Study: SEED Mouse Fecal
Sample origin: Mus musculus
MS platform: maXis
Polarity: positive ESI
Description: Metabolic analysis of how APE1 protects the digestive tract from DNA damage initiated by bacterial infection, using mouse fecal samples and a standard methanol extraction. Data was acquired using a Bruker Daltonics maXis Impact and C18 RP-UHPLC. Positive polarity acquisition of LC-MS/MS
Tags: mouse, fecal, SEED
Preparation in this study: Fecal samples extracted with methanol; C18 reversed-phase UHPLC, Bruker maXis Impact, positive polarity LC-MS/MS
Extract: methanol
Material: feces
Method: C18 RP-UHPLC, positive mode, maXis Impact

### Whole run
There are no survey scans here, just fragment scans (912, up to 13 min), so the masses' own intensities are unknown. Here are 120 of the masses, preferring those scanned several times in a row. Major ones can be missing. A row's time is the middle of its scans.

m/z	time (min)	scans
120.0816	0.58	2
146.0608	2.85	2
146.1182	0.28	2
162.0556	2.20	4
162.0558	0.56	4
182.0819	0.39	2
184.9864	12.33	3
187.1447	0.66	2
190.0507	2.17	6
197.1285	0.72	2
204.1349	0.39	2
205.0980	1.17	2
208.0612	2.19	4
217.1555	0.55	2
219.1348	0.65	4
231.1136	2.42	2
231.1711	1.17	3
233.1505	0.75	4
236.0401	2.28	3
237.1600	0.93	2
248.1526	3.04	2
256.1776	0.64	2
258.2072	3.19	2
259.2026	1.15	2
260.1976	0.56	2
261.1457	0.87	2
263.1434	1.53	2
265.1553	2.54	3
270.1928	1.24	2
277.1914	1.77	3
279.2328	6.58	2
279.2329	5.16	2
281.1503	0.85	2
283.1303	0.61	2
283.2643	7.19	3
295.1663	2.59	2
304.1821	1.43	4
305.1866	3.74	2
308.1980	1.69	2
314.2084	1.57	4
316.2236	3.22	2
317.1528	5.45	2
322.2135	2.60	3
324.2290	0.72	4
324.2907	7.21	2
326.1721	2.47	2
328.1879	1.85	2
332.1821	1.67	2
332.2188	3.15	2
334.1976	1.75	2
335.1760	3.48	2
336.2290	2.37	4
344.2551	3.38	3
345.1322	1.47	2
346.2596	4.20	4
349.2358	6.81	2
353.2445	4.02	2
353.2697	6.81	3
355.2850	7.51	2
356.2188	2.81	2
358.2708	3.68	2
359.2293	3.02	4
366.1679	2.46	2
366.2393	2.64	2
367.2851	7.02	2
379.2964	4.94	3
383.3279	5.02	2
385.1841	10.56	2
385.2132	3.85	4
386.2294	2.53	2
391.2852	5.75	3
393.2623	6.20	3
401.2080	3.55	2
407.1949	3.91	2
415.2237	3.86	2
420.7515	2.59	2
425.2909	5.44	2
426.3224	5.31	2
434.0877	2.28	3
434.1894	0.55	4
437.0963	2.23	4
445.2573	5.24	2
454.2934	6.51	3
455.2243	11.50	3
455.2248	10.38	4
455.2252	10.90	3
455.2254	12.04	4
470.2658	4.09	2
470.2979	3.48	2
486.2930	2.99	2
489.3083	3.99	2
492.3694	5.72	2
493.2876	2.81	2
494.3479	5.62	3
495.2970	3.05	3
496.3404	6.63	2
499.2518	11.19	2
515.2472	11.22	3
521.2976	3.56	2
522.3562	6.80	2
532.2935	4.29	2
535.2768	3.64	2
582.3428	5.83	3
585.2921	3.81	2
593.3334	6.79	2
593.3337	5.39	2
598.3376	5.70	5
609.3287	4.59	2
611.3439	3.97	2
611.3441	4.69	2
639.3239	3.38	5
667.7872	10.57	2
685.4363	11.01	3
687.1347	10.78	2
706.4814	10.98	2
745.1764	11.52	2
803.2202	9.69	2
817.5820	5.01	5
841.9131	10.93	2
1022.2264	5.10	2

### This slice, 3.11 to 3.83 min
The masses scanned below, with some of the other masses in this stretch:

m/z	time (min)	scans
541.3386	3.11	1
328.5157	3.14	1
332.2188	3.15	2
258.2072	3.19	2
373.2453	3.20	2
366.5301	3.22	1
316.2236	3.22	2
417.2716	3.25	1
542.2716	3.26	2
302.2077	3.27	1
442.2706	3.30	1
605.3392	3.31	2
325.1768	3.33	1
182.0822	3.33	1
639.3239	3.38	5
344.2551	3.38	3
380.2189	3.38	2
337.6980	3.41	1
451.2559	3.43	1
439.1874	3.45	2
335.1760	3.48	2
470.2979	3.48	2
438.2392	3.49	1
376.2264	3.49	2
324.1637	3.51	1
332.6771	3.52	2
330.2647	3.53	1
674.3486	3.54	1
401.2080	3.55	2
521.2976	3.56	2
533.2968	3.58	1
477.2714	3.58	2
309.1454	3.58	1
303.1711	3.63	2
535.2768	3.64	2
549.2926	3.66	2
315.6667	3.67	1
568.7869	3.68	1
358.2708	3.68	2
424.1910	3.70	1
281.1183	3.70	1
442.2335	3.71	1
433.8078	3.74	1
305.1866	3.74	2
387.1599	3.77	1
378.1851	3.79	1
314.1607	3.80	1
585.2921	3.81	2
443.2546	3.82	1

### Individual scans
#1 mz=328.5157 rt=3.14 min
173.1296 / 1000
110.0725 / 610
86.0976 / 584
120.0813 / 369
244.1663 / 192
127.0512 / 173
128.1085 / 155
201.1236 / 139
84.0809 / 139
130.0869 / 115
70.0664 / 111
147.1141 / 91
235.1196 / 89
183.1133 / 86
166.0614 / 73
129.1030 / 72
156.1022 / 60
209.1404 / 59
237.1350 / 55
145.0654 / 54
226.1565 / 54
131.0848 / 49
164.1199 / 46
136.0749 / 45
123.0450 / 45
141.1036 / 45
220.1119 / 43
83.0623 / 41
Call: By mass alone: 128.1085 C7H14NO+, 120.0813 C8H10N+, 86.0976 C5H12N+, 84.0809 C5H10N+. No formula scored well. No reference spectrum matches.

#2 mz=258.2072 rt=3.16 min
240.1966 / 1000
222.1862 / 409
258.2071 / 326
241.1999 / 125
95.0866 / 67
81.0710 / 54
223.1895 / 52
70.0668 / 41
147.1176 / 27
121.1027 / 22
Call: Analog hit: swainsonine | OC1CN2CCCC(O)C2C1O | [M+H]+ | delta +84.0939 | +C6H12. (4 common, 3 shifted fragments) So [M+H]+ of C14H27NO3. Treat the relationship as a lead only.
Peak formulas, by exact mass:
- 81.0710: C6H9+ (loss of C8H19NO3)
- 222.1862: C14H24NO+ (loss of 2 H2O)
- 240.1966: C14H26NO2+ (loss of H2O)
- 258.2071: precursor

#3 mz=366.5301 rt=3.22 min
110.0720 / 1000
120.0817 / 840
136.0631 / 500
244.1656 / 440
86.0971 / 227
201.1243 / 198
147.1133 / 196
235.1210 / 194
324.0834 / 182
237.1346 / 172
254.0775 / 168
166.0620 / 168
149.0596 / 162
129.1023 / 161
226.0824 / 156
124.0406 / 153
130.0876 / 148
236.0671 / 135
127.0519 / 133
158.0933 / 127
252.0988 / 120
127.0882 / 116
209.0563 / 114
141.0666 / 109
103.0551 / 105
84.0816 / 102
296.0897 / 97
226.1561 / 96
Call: By mass alone: 147.1133 C6H15N2O2+, 141.0666 C6H9N2O2+, 130.0876 C6H12NO2+, 124.0406 C6H6NO2+, 120.0817 C8H10N+, 103.0551 C8H7+, 86.0971 C5H12N+, 84.0816 C5H10N+. No formula scored well. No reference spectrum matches.

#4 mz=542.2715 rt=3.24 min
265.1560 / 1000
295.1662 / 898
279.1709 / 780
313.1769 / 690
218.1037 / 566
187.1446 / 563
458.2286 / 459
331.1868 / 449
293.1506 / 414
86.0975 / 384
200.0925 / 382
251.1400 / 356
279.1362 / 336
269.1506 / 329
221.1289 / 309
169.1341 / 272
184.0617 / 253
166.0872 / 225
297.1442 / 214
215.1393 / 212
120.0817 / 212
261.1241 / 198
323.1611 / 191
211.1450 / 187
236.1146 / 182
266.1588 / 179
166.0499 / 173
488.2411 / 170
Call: Ion C25H40N3O10+, likely [M+H]+ of C25H39N3O10; structure open. Confidence 0.95. Class: Carboxylic acids and derivatives.
Possible structures for C25H39N3O10 [M+H]+ (probability):
- CC(C)CC(NC(=O)C(NCC(=O)C(O)C(O)C(O)CO)C(C)O)C(=O)NC(Cc1ccccc1)C(=O)O (in silico) 18%
- CCC(C)C(NC(=O)C(NCC(=O)C(O)C(O)C(O)CO)C(C)O)C(=O)NC(Cc1ccccc1)C(=O)O (in silico) 3%
- something else 79%
Peak formulas, by exact mass:
- 86.0975: C5H12N+
- 120.0817: C8H10N+
- 166.0499: C8H8NO3+
- 166.0872: C9H12NO2+
- 169.1341: C9H17N2O+
- 184.0617: C8H10NO4+
- 187.1446: C9H19N2O2+
- 200.0925: C9H14NO4+
- 211.1450: C11H19N2O2+
- 215.1393: C10H19N2O3+
- 218.1037: C9H16NO5+
- 221.1289: C12H17N2O2+
- 236.1146: C9H18NO6+
- 251.1400: C13H19N2O3+
- 261.1241: C14H17N2O3+
- 265.1560: C14H21N2O3+
- 269.1506: C13H21N2O4+
- 279.1362: C14H19N2O4+
- 279.1709: C15H23N2O3+
- 293.1506: C15H21N2O4+
- 295.1662: C15H23N2O4+
- 313.1769: C15H25N2O5+
- 323.1611: C16H23N2O5+
- 331.1868: C15H27N2O6+
- 488.2411: C25H34N3O7+ (loss of 3 H2O)

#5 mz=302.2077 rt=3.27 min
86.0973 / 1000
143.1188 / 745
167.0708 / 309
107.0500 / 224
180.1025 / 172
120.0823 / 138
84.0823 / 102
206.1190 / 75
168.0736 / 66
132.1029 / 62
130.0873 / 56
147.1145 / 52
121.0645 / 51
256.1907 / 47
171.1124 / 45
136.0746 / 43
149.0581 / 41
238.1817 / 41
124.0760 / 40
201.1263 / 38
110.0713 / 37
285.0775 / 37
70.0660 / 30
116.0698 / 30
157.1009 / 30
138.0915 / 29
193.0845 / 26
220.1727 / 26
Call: Ion C14H28N3O4+, likely [M+H]+ of C14H27N3O4; structure open. Confidence 0.94.
Possible structures for C14H27N3O4 [M+H]+ (probability):
- Gly-Ile-Ile, CCC(C)C(NC(=O)C(NC(=O)CN)C(C)CC)C(=O)O 7%
- Gly-Leu-Ile, CCC(C)C(NC(=O)C(CC(C)C)NC(=O)CN)C(=O)O 4%
- Gly-Ile-Leu, CCC(C)C(NC(=O)CN)C(=O)NC(CC(C)C)C(=O)O 3%
- something else 86%
Peak formulas, by exact mass:
- 86.0973: C5H12N+
- 107.0500: C7H7O+
- 120.0823: C8H10N+
- 130.0873: C6H12NO2+ (loss of C8H16N2O2)
- 132.1029: C6H14NO2+ (loss of C8H14N2O2)
- 143.1188: C7H15N2O+ (loss of C7H13NO3)
- 147.1145: C6H15N2O2+ (loss of C8H13NO2)
- 206.1190: C12H16NO2+

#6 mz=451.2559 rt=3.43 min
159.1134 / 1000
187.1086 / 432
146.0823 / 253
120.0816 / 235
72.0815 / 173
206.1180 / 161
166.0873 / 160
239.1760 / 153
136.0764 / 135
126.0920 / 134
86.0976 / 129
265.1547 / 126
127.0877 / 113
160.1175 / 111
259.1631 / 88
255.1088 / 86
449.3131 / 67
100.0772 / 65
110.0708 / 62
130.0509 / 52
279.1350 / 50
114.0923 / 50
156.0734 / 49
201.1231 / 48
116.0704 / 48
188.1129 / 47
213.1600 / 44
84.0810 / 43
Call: Tentative composition C22H35N4O6+. Confidence 0.65.
Possible structures for C22H34N4O6 [M+H]+ (probability):
- CC(C)C(NC(=O)C(N)CO)C(=O)NC(C(=O)NC(Cc1ccccc1)C(=O)O)C(C)C (in silico) 6%
- CCC(NC(=O)C(N)C(C)O)C(=O)NC(C(=O)NC(Cc1ccccc1)C(=O)O)C(C)C (in silico) 4%
- something else 90%
Peak formulas, by exact mass:
- 72.0815: C4H10N+
- 84.0810: C5H10N+
- 86.0976: C5H12N+
- 100.0772: C5H10NO+
- 114.0923: C6H12NO+
- 116.0704: C5H10NO2+
- 120.0816: C8H10N+
- 126.0920: C7H12NO+
- 127.0877: C6H11N2O+
- 130.0509: C5H8NO3+
- 136.0764: C8H10NO+
- 146.0823: C6H12NO3+
- 159.1134: C7H15N2O2+
- 166.0873: C9H12NO2+
- 187.1086: C8H15N2O3+
- 206.1180: C12H16NO2+
- 213.1600: C11H21N2O2+
- 239.1760: C13H23N2O2+
- 255.1088: C10H15N4O4+ (loss of C12H20O2)
- 265.1547: C14H21N2O3+ (loss of C8H14N2O3)
- 279.1350: C14H19N2O4+ (loss of C8H16N2O2)

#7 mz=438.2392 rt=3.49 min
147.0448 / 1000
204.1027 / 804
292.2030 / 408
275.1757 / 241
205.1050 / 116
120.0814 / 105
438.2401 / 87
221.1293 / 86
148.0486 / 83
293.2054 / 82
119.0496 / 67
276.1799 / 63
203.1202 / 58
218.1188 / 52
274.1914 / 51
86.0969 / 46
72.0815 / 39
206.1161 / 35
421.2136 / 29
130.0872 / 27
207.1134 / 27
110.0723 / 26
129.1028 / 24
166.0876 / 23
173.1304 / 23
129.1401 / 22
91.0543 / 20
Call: C25H31N3O4, [M+H]+: Dicoumaroyl Spermidine or an isomer (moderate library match). O=C(C=Cc1ccc(O)cc1)NCCCCNCCCNC(=O)C=Cc1ccc(O)cc1.
Peak formulas, by exact mass:
- 72.0815: C4H10N+
- 119.0496: C8H7O+
- 129.1401: C7H17N2+
- 147.0448: C9H7O2+
- 204.1027: C12H14NO2+
- 221.1293: C12H17N2O2+
- 274.1914: C16H24N3O+ (loss of C9H8O3)
- 275.1757: C16H23N2O2+ (loss of C9H9NO2)
- 292.2030: C16H26N3O2+ (loss of C9H6O2)
- 438.2401: precursor

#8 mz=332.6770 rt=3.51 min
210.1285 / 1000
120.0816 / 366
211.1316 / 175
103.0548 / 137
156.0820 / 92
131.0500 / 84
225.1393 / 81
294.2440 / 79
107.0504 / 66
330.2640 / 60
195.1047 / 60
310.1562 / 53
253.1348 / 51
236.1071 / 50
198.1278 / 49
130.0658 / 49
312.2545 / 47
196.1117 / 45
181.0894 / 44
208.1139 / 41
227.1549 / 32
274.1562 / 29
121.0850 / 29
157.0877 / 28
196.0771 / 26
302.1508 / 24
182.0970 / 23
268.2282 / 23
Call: By mass alone: 120.0816 C8H10N+, 107.0504 C7H7O+, 103.0548 C8H7+. No formula scored well. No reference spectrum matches.

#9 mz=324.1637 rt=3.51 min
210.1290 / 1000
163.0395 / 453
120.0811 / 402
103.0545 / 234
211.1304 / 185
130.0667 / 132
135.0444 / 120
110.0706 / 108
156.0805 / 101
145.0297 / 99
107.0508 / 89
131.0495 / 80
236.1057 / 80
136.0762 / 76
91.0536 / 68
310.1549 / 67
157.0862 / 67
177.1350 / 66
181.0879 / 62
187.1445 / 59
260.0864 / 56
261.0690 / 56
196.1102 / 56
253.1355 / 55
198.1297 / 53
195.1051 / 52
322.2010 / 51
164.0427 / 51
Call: Ranked ion formulas (unconfirmed): C17H26NO3S+ 0.66. If right, neutral C17H25NO3S, [M+H]+. Assuming C17H26NO3S+: assigned ions: 210.1290 C15H16N+, 198.1297 C14H16N+, 181.0879 C10H13O3+, 163.0395 C9H7O3+, 157.0862 C8H13O3+, 145.0297 C9H5O2+, 136.0762 C8H10NO+, 135.0444 C8H7O2+, 131.0495 C9H7O+, 130.0667 C9H8N+, 120.0811 C8H10N+, 103.0545 C8H7+. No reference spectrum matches.

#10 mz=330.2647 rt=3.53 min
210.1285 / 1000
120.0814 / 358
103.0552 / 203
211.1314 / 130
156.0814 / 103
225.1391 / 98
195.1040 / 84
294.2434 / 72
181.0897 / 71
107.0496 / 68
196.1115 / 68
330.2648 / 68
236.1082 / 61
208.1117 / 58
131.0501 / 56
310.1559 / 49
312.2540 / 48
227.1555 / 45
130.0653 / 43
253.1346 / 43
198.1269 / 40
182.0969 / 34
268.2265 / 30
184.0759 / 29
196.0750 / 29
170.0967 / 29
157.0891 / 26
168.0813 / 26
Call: The ion is C18H36NO4+. A better scan would help confirm this. Some main peaks are unassigned, so the spectrum may be mixed.

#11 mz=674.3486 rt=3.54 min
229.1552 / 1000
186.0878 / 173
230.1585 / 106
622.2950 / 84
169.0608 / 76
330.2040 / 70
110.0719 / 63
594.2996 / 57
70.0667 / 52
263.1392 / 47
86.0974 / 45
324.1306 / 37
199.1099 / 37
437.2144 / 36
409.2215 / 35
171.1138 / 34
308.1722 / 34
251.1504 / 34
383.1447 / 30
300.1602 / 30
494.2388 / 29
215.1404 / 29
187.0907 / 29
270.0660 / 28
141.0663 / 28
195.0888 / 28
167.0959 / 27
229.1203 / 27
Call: By mass alone: 169.0608 C7H9N2O3+, 110.0719 C5H8N3+. No formula scored well. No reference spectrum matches.

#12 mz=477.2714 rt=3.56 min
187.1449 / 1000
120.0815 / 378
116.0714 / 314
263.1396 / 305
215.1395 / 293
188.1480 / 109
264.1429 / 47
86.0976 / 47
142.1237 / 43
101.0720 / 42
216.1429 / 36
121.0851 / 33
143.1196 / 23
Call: Ion C24H37N4O6+, likely [M+H]+ of C24H36N4O6; structure open. Confidence 0.99.
Possible structures for C24H36N4O6 [M+H]+ (probability):
- CCC(C)C(NC(=O)C(N)C(C)O)C(=O)NC(Cc1ccccc1)C(=O)N1CCCC1C(=O)O (in silico) 13%
- CC(C)CC(NC(=O)C(N)C(C)O)C(=O)NC(Cc1ccccc1)C(=O)N1CCCC1C(=O)O (in silico) 8%
- something else 79%
Peak formulas, by exact mass:
- 86.0976: C5H12N+
- 101.0720: C4H9N2O+
- 116.0714: C5H10NO2+
- 120.0815: C8H10N+
- 142.1237: C8H16NO+
- 187.1449: C9H19N2O2+
- 215.1395: C10H19N2O3+
- 263.1396: C14H19N2O3+

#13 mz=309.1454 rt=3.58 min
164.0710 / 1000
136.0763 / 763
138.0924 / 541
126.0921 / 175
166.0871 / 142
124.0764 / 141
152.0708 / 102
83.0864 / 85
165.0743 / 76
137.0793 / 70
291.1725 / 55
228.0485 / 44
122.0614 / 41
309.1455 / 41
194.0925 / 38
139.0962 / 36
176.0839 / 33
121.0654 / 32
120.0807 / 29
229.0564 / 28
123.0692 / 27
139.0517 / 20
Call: Ranked ion formulas (unconfirmed): C15H21N2O5+ 0.57. If right, neutral C15H20N2O5, [M+H]+. Assuming C15H21N2O5+: fragment formulas: 166.0871 C9H12NO2+, 164.0710 C9H10NO2+, 152.0708 C8H10NO2+, 138.0924 C8H12NO+, 136.0763 C8H10NO+, 126.0921 C7H12NO+, 124.0764 C7H10NO+, 122.0614 C7H8NO+, 83.0864 C6H11+. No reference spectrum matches.

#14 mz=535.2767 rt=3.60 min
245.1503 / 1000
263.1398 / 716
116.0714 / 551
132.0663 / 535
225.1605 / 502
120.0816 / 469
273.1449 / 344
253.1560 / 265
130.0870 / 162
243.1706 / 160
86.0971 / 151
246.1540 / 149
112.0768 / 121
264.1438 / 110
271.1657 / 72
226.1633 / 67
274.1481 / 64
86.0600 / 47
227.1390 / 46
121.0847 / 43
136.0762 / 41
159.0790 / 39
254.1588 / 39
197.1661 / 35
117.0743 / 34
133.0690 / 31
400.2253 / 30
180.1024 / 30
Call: Ion C26H39N4O8+, likely [M+H]+ of C26H38N4O8; structure open. Confidence 0.93. Class: Polypeptides.
Peak formulas, by exact mass:
- 86.0600: C4H8NO+
- 86.0971: C5H12N+
- 112.0768: C6H10NO+
- 116.0714: C5H10NO2+
- 120.0816: C8H10N+
- 130.0870: C6H12NO2+
- 132.0663: C5H10NO3+
- 136.0762: C8H10NO+
- 225.1605: C12H21N2O2+
- 227.1390: C11H19N2O3+
- 243.1706: C12H23N2O3+
- 245.1503: C11H21N2O4+
- 253.1560: C13H21N2O3+
- 263.1398: C14H19N2O3+
- 271.1657: C13H23N2O4+
- 273.1449: C12H21N2O5+

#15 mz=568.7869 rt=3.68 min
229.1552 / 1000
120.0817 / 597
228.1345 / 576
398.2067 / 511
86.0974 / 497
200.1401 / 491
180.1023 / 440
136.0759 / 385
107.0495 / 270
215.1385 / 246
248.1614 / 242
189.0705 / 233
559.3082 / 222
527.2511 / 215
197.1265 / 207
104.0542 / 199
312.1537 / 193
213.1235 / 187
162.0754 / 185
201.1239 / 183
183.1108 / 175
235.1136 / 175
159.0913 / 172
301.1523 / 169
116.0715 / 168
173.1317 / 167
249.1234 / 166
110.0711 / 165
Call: By mass alone: 120.0817 C8H10N+, 116.0715 C5H10NO2+, 110.0711 C5H8N3+, 86.0974 C5H12N+. No formula scored well. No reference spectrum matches.

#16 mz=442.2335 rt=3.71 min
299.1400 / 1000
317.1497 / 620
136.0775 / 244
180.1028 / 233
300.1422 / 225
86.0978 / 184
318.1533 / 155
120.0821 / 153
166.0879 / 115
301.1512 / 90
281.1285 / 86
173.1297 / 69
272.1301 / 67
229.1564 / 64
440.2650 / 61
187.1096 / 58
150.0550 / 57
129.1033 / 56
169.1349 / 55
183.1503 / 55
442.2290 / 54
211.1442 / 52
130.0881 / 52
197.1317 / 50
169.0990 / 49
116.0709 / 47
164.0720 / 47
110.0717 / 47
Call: Tentative composition C24H32N3O5+. Confidence 0.53.
Peak formulas, by exact mass:
- 86.0978: C5H12N+
- 110.0717: C5H8N3+
- 116.0709: C5H10NO2+
- 120.0821: C8H10N+
- 129.1033: C6H13N2O+
- 150.0550: C8H8NO2+
- 164.0720: C9H10NO2+
- 166.0879: C9H12NO2+
- 169.0990: C8H13N2O2+
- 169.1349: C9H17N2O+
- 173.1297: C8H17N2O2+
- 180.1028: C10H14NO2+
- 183.1503: C10H19N2O+
- 187.1096: C8H15N2O3+
- 211.1442: C11H19N2O2+
- 229.1564: C11H21N2O3+
- 272.1301: C16H18NO3+ (loss of C8H14N2O2)
- 281.1285: C17H17N2O2+ (loss of C7H15NO3)
- 299.1400: C17H19N2O3+ (loss of C7H13NO2)
- 317.1497: C17H21N2O4+ (loss of C7H11NO)

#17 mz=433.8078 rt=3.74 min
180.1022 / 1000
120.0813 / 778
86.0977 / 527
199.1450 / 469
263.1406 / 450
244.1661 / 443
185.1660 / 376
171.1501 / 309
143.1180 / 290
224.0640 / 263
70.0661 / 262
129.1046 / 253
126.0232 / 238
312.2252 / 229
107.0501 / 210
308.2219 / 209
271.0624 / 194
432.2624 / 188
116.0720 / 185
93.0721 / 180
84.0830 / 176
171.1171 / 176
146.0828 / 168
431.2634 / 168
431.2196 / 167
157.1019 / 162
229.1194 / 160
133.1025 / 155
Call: By mass alone: 171.1171 C13H15+, 157.1019 C12H13+, 146.0828 C6H12NO3+, 133.1025 C10H13+, 120.0813 C8H10N+, 116.0720 C5H10NO2+, 107.0501 C7H7O+, 86.0977 C5H12N+, 70.0661 C4H8N+. No formula scored well. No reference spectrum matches.

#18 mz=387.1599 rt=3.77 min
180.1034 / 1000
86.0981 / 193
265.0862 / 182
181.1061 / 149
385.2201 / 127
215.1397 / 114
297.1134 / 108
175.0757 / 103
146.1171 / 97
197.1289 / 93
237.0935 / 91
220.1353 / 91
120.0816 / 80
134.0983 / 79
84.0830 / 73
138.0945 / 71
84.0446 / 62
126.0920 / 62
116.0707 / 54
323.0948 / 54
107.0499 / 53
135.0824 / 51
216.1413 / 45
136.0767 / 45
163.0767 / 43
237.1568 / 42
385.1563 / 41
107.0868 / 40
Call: By mass alone: 120.0816 C8H10N+, 116.0707 C5H10NO2+, 107.0499 C7H7O+, 84.0446 C4H6NO+. Ranked ion formulas (unconfirmed): C17H27N2O6S+ 0.10. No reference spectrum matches.

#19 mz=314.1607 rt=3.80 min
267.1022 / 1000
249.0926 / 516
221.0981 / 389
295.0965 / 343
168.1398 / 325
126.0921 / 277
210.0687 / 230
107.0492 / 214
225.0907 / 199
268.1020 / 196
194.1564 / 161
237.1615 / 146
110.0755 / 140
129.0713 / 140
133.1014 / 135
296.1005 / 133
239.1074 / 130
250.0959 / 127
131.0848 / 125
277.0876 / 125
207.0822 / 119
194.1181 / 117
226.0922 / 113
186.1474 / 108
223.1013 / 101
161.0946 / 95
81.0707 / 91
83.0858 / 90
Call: By mass alone: 168.1398 C10H18NO+, 133.1014 C10H13+, 126.0921 C7H12NO+, 83.0858 C6H11+, 81.0707 C6H9+. No formula scored well. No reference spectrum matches.

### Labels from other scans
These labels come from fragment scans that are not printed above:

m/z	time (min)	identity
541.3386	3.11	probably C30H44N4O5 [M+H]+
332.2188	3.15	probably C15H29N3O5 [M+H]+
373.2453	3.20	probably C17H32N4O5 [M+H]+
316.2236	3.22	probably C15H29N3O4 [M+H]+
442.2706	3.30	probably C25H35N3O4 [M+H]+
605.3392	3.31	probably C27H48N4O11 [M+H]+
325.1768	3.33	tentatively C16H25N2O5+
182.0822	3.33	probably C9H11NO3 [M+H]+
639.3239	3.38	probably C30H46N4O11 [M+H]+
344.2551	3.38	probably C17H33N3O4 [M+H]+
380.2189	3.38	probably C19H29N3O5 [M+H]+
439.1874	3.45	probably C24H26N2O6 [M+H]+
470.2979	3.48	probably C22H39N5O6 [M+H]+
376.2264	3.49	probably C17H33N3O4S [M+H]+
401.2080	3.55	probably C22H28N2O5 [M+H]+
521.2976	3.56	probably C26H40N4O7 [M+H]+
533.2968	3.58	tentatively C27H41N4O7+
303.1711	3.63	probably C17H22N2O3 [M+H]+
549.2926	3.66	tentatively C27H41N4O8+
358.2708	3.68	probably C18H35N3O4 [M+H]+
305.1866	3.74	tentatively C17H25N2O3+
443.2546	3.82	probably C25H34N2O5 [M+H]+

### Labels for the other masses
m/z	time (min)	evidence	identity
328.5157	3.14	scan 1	no label
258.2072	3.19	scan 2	probably C14H27NO3 [M+H]+
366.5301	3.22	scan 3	no label
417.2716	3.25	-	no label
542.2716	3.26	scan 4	probably C25H39N3O10 [M+H]+
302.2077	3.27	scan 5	probably C14H27N3O4 [M+H]+
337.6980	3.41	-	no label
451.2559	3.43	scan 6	tentatively C22H35N4O6+
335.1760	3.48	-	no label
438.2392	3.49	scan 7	tentatively Dicoumaroyl Spermidine or an isomer, C25H31N3O4 [M+H]+
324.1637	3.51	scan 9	no label
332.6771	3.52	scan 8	no label
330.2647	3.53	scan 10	probably C18H36NO4+ (the spectrum may be mixed)
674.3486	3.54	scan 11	no label
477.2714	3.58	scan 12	probably C24H36N4O6 [M+H]+
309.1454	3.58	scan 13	no label
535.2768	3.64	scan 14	probably C26H38N4O8 [M+H]+
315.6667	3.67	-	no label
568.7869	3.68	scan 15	no label
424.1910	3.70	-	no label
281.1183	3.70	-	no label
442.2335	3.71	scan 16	tentatively C24H32N3O5+
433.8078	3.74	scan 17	no label
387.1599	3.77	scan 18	no label
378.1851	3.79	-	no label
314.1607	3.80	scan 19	no label
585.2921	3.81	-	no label